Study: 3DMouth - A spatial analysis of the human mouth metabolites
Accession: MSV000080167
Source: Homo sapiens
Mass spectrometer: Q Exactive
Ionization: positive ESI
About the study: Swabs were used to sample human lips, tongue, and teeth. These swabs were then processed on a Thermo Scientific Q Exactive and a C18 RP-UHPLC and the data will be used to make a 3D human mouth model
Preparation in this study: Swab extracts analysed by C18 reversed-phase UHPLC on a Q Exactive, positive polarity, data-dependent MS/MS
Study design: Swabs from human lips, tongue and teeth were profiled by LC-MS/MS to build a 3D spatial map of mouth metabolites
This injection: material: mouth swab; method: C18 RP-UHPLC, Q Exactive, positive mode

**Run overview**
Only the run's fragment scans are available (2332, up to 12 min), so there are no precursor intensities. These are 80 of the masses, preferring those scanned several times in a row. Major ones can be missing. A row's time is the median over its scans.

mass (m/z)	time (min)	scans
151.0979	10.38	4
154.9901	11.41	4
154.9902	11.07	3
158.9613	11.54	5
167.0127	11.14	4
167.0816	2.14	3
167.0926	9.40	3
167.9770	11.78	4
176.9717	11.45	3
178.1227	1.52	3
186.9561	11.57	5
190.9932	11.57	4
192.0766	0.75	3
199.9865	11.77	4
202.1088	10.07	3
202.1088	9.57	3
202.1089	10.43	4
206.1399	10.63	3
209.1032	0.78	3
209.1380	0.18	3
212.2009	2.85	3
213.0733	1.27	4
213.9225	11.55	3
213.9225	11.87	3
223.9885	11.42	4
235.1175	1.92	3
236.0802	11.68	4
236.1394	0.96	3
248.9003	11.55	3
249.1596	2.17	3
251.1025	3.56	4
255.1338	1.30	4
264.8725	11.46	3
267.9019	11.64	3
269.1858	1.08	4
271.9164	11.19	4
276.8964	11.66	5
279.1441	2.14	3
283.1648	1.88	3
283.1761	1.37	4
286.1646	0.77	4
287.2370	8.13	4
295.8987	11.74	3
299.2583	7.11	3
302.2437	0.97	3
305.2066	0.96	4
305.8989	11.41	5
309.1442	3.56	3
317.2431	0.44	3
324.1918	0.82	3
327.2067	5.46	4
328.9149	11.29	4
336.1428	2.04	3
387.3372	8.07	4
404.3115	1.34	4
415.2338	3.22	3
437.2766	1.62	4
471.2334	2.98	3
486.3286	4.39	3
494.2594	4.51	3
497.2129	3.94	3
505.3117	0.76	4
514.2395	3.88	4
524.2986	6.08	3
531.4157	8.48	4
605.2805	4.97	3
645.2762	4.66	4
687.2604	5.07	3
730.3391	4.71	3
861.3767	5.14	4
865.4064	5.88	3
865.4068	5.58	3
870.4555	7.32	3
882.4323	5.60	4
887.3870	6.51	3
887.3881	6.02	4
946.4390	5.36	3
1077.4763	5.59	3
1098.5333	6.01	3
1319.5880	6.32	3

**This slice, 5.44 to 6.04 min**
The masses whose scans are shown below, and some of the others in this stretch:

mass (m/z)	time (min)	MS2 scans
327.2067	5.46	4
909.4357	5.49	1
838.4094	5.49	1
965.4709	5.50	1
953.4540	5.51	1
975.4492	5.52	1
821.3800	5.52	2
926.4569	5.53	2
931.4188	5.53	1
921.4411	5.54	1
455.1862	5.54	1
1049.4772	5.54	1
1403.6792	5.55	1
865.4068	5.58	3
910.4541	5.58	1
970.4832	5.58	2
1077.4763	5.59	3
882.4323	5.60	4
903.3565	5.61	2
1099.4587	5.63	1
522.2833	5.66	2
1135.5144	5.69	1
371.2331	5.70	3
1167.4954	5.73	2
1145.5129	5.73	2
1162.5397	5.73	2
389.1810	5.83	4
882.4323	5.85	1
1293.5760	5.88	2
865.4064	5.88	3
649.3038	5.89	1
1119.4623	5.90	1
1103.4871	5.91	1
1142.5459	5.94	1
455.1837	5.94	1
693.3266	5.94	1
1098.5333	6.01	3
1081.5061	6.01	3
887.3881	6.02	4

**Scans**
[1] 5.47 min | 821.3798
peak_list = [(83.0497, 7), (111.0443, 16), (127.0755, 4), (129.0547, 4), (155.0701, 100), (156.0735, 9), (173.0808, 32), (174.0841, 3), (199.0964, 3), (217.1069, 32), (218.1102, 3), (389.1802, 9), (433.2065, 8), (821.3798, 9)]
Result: Ion formula probably C38H61O19+.
Structure candidates for C38H60O19 [M+H]+, most likely first:
O=C1CCCCC(=O)OCCOCCOC(=O)CCCCC(=O)OCCOC(=O)CCCCC(=O)OCCOCCOC(=O)CCCCC(=O)OCCOCCO1 (in silico) 0.18
other 0.82
Annotated peaks:
m/z 821.3798 C38H61O19+ (precursor)
m/z 433.2065 C20H33O10+
m/z 389.1802 C18H29O9+
m/z 217.1069 C10H17O5+
m/z 129.0547 C6H9O3+
m/z 111.0443 C6H7O2+
m/z 83.0497 C5H7O+

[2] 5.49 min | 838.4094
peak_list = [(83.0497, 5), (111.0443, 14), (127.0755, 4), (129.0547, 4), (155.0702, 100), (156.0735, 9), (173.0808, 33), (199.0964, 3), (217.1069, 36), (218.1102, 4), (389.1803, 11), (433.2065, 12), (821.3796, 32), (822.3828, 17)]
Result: C38H64NO19+; most likely C38H60O19 as [M+NH4]+. No structure assigned.
Annotated peaks:
m/z 822.3828 C37H60NO19+ (loss of CH4)
m/z 821.3796 C38H61O19+ (loss of NH3)
m/z 433.2065 C20H33O10+
m/z 389.1803 C18H29O9+
m/z 217.1069 C10H17O5+
m/z 111.0443 C6H7O2+
m/z 83.0497 C5H7O+

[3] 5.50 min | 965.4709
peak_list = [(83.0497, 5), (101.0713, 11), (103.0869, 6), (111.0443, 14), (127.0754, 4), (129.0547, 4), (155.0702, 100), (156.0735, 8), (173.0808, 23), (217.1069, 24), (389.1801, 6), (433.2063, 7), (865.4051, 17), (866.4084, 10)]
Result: Small ions: 103.0869 C4H11N2O+, 101.0713 C4H9N2O+.

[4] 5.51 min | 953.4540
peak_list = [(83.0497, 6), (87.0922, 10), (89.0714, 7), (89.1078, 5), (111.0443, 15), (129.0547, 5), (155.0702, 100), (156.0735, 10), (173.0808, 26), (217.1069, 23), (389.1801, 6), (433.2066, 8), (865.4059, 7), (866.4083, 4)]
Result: Ion formula probably C44H73O22+. This ion alone may not settle the call.
Annotated peaks:
m/z 865.4059 C40H65O20+ (loss of C4H8O2)
m/z 433.2066 C20H33O10+
m/z 389.1801 C18H29O9+
m/z 217.1069 C10H17O5+
m/z 129.0547 C6H9O3+
m/z 111.0443 C6H7O2+
m/z 83.0497 C5H7O+

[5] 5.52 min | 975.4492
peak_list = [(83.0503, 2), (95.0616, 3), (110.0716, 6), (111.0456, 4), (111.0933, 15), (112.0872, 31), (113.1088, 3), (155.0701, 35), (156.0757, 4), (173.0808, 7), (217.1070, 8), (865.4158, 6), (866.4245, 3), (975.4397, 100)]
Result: Ion formula probably C44H72NaO22+. This ion alone may not settle the call.
Annotated peaks:
m/z 975.4397 C44H72NaO22+ (precursor)
m/z 865.4158 C42H66NaO17+ (loss of C2H6O5)
m/z 217.1070 C10H17O5+
m/z 111.0456 C6H7O2+
m/z 83.0503 C5H7O+

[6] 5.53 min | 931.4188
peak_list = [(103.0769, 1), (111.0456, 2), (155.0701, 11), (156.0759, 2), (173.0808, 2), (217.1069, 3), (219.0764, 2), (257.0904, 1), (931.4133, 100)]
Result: Small ions: 111.0456 C6H7O2+, 103.0769 C5H11O2+.

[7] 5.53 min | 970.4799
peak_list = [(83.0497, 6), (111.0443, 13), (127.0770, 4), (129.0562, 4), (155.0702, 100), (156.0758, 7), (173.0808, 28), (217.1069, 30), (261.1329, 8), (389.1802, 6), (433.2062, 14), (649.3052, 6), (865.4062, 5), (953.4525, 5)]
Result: Ion formula probably C44H76NO22+.
Annotated peaks:
m/z 865.4062 C40H65O20+ (loss of C4H11NO2)
m/z 649.3052 C30H49O15+
m/z 433.2062 C20H33O10+
m/z 389.1802 C18H29O9+
m/z 261.1329 C12H21O6+
m/z 217.1069 C10H17O5+
m/z 129.0562 C6H9O3+
m/z 111.0443 C6H7O2+
m/z 83.0497 C5H7O+

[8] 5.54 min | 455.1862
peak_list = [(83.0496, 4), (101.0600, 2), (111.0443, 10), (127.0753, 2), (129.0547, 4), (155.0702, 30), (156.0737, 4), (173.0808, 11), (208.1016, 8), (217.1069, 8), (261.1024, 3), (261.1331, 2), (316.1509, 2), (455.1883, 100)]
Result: [2M+Na]+ of C10H16O5; best candidate, uncertain: Lactone G (AA-DEG), O=C1CCCCC(=O)OCCOCCO1. This ion alone may not settle the call.
Annotated peaks:
m/z 455.1883 C20H32NaO10+ (precursor)
m/z 129.0547 C6H9O3+
m/z 127.0753 C7H11O2+
m/z 111.0443 C6H7O2+
m/z 101.0600 C5H9O2+
m/z 83.0496 C5H7O+

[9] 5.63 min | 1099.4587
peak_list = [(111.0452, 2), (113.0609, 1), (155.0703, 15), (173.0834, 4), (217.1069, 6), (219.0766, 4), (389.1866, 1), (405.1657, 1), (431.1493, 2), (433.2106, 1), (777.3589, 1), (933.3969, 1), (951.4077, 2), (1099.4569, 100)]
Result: Small ions: 113.0609 C6H9O2+, 111.0452 C6H7O2+.

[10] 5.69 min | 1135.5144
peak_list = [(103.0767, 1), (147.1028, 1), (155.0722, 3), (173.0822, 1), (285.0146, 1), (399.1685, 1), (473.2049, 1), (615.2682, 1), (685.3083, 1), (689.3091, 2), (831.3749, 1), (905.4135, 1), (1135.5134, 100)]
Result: Small ions: 147.1028 C7H15O3+, 103.0767 C5H11O2+.

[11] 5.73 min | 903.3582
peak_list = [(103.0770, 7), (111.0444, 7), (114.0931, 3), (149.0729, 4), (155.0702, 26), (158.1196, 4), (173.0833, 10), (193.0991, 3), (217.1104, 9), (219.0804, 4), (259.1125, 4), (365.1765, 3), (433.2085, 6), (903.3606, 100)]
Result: C40H64KO20+; most likely C40H64O20 as [M+K]+. No structure assigned. This ion alone may not settle the call.
Annotated peaks:
m/z 903.3606 C40H64KO20+ (precursor)
m/z 433.2085 C20H33O10+
m/z 365.1765 C23H25O4+
m/z 259.1125 C19H15O+
m/z 193.0991 C10H18KO+
m/z 149.0729 C8H14K+
m/z 111.0444 C6H7O2+

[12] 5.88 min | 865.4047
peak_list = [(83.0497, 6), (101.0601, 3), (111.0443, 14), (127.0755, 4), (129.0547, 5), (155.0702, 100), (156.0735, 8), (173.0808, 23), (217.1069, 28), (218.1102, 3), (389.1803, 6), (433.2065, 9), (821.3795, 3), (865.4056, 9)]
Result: Ion formula probably C40H65O20+.
Annotated peaks:
m/z 865.4056 C40H65O20+ (precursor)
m/z 433.2065 C20H33O10+
m/z 389.1803 C18H29O9+
m/z 217.1069 C10H17O5+
m/z 129.0547 C6H9O3+
m/z 111.0443 C6H7O2+
m/z 83.0497 C5H7O+

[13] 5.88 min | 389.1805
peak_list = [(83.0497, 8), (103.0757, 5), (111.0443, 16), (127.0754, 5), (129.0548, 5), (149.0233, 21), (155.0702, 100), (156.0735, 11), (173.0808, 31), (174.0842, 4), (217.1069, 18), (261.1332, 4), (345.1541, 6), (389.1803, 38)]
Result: [M+H]+ of C18H28O9; best candidate, uncertain: 1,4,7,14,17-pentaoxacyclotricosane-8,13,18,23-tetrone, O=C1CCCCC(=O)OCCOC(=O)CCCCC(=O)OCCOCCO1.
Structure candidates for C18H28O9 [M+H]+, most likely first:
1,4,7,14,17-pentaoxacyclotricosane-8,13,18,23-tetrone, O=C1CCCCC(=O)OCCOC(=O)CCCCC(=O)OCCOCCO1 0.65
other 0.35
Annotated peaks:
m/z 389.1803 C18H29O9+ (precursor)
m/z 345.1541 C16H25O8+ (loss of C2H4O)
m/z 217.1069 C10H17O5+ (loss of C8H12O4)
m/z 149.0233 C8H5O3+
m/z 129.0548 C6H9O3+
m/z 127.0754 C7H11O2+
m/z 111.0443 C6H7O2+
m/z 103.0757 C5H11O2+
m/z 83.0497 C5H7O+

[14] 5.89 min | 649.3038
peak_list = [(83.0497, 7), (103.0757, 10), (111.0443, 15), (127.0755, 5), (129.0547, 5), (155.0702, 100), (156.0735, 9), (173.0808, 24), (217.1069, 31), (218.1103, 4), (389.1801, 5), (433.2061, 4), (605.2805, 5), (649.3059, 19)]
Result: Ion formula probably C30H49O15+.
Structure candidates for C30H48O15 [M+H]+, most likely first:
O=C1CCCCC(=O)OCCOCCOC(=O)CCCCC(=O)OCCOCCOC(=O)CCCCC(=O)OCCOCCO1 (in silico) 0.22
other 0.78
Annotated peaks:
m/z 649.3059 C30H49O15+ (precursor)
m/z 605.2805 C28H45O14+ (loss of C2H4O)
m/z 433.2061 C20H33O10+
m/z 389.1801 C18H29O9+
m/z 217.1069 C10H17O5+
m/z 129.0547 C6H9O3+
m/z 127.0755 C7H11O2+
m/z 111.0443 C6H7O2+
m/z 103.0757 C5H11O2+
m/z 83.0497 C5H7O+

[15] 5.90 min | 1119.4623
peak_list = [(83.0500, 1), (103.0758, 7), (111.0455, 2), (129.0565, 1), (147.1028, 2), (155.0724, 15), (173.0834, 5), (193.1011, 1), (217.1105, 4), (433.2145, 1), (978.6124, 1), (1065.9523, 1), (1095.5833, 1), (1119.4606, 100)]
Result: Ion formula probably C50H80KO25+. This ion alone may not settle the call.

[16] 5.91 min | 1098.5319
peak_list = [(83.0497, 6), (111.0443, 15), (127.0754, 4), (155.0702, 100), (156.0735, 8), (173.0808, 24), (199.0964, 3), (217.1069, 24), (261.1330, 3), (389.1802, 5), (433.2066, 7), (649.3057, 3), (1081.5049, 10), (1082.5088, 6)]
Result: C50H84NO25+; most likely C50H80O25 as [M+NH4]+. No structure assigned.
Annotated peaks:
m/z 1082.5088 C49H80NO25+ (loss of CH4)
m/z 1081.5049 C50H81O25+ (loss of NH3)
m/z 433.2066 C20H33O10+
m/z 389.1802 C18H29O9+
m/z 217.1069 C10H17O5+
m/z 111.0443 C6H7O2+
m/z 83.0497 C5H7O+

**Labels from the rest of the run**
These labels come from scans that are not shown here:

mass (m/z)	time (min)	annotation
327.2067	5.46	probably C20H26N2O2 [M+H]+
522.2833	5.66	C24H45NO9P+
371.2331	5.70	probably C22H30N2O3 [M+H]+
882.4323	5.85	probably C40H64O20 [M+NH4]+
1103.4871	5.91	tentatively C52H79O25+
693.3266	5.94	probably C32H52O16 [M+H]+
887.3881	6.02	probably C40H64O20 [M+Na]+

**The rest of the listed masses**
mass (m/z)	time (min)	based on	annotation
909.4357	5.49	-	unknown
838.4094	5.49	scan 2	probably C38H60O19 [M+NH4]+
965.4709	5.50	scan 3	unknown
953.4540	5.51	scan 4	tentatively C44H73O22+
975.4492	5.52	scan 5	tentatively C44H72NaO22+
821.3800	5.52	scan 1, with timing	probably [M+H]+ of the molecule that gives 838.4094 (C38H60O19)
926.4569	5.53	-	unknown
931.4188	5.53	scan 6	unknown
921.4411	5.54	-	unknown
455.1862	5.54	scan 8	tentatively Lactone G (AA-DEG), C10H16O5 [2M+Na]+, usually a lab contaminant
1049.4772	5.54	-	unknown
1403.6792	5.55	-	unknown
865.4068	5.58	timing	probably [M+H]+ of the molecule that gives 903.3565 (C40H64O20)
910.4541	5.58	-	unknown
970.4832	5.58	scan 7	tentatively C44H76NO22+
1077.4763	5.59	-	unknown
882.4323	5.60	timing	probably [M+NH4]+ of the molecule that gives 903.3565 (C40H64O20)
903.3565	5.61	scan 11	probably C40H64O20 [M+K]+
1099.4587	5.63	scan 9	unknown
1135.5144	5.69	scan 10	unknown
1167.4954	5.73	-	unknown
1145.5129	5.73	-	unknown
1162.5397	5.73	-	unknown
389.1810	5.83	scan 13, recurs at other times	tentatively 1,4,7,14,17-pentaoxacyclotricosane-8,13,18,23-tetrone, C18H28O9 [M+H]+, usually a lab contaminant (perhaps background, or a peak's tail)
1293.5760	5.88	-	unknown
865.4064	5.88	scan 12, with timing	probably [M+H]+ of the molecule that gives 882.4323 (C40H64O20)
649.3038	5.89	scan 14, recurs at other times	tentatively C30H49O15+ (perhaps background, or a peak's tail)
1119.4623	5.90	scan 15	tentatively C50H80KO25+
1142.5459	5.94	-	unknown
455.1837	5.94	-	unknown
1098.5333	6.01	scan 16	probably C50H80O25 [M+NH4]+
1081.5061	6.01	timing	probably [M+H]+ of the molecule that gives 1098.5333 (C50H80O25)

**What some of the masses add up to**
- At 5.49 min, 2 masses probably come from one molecule, C38H60O19: 838.4094 [M+NH4]+ and 821.3800 [M+H]+.
- At 5.61 min, 3 masses probably come from one molecule, C40H64O20: 903.3565 [M+K]+, 865.4068 [M+H]+ and 882.4323 [M+NH4]+.
- At 5.85 min, 2 masses probably come from one molecule, C40H64O20: 882.4323 [M+NH4]+ and 865.4064 [M+H]+.
- At 6.01 min, 2 masses probably come from one molecule, C50H80O25: 1098.5333 [M+NH4]+ and 1081.5061 [M+H]+.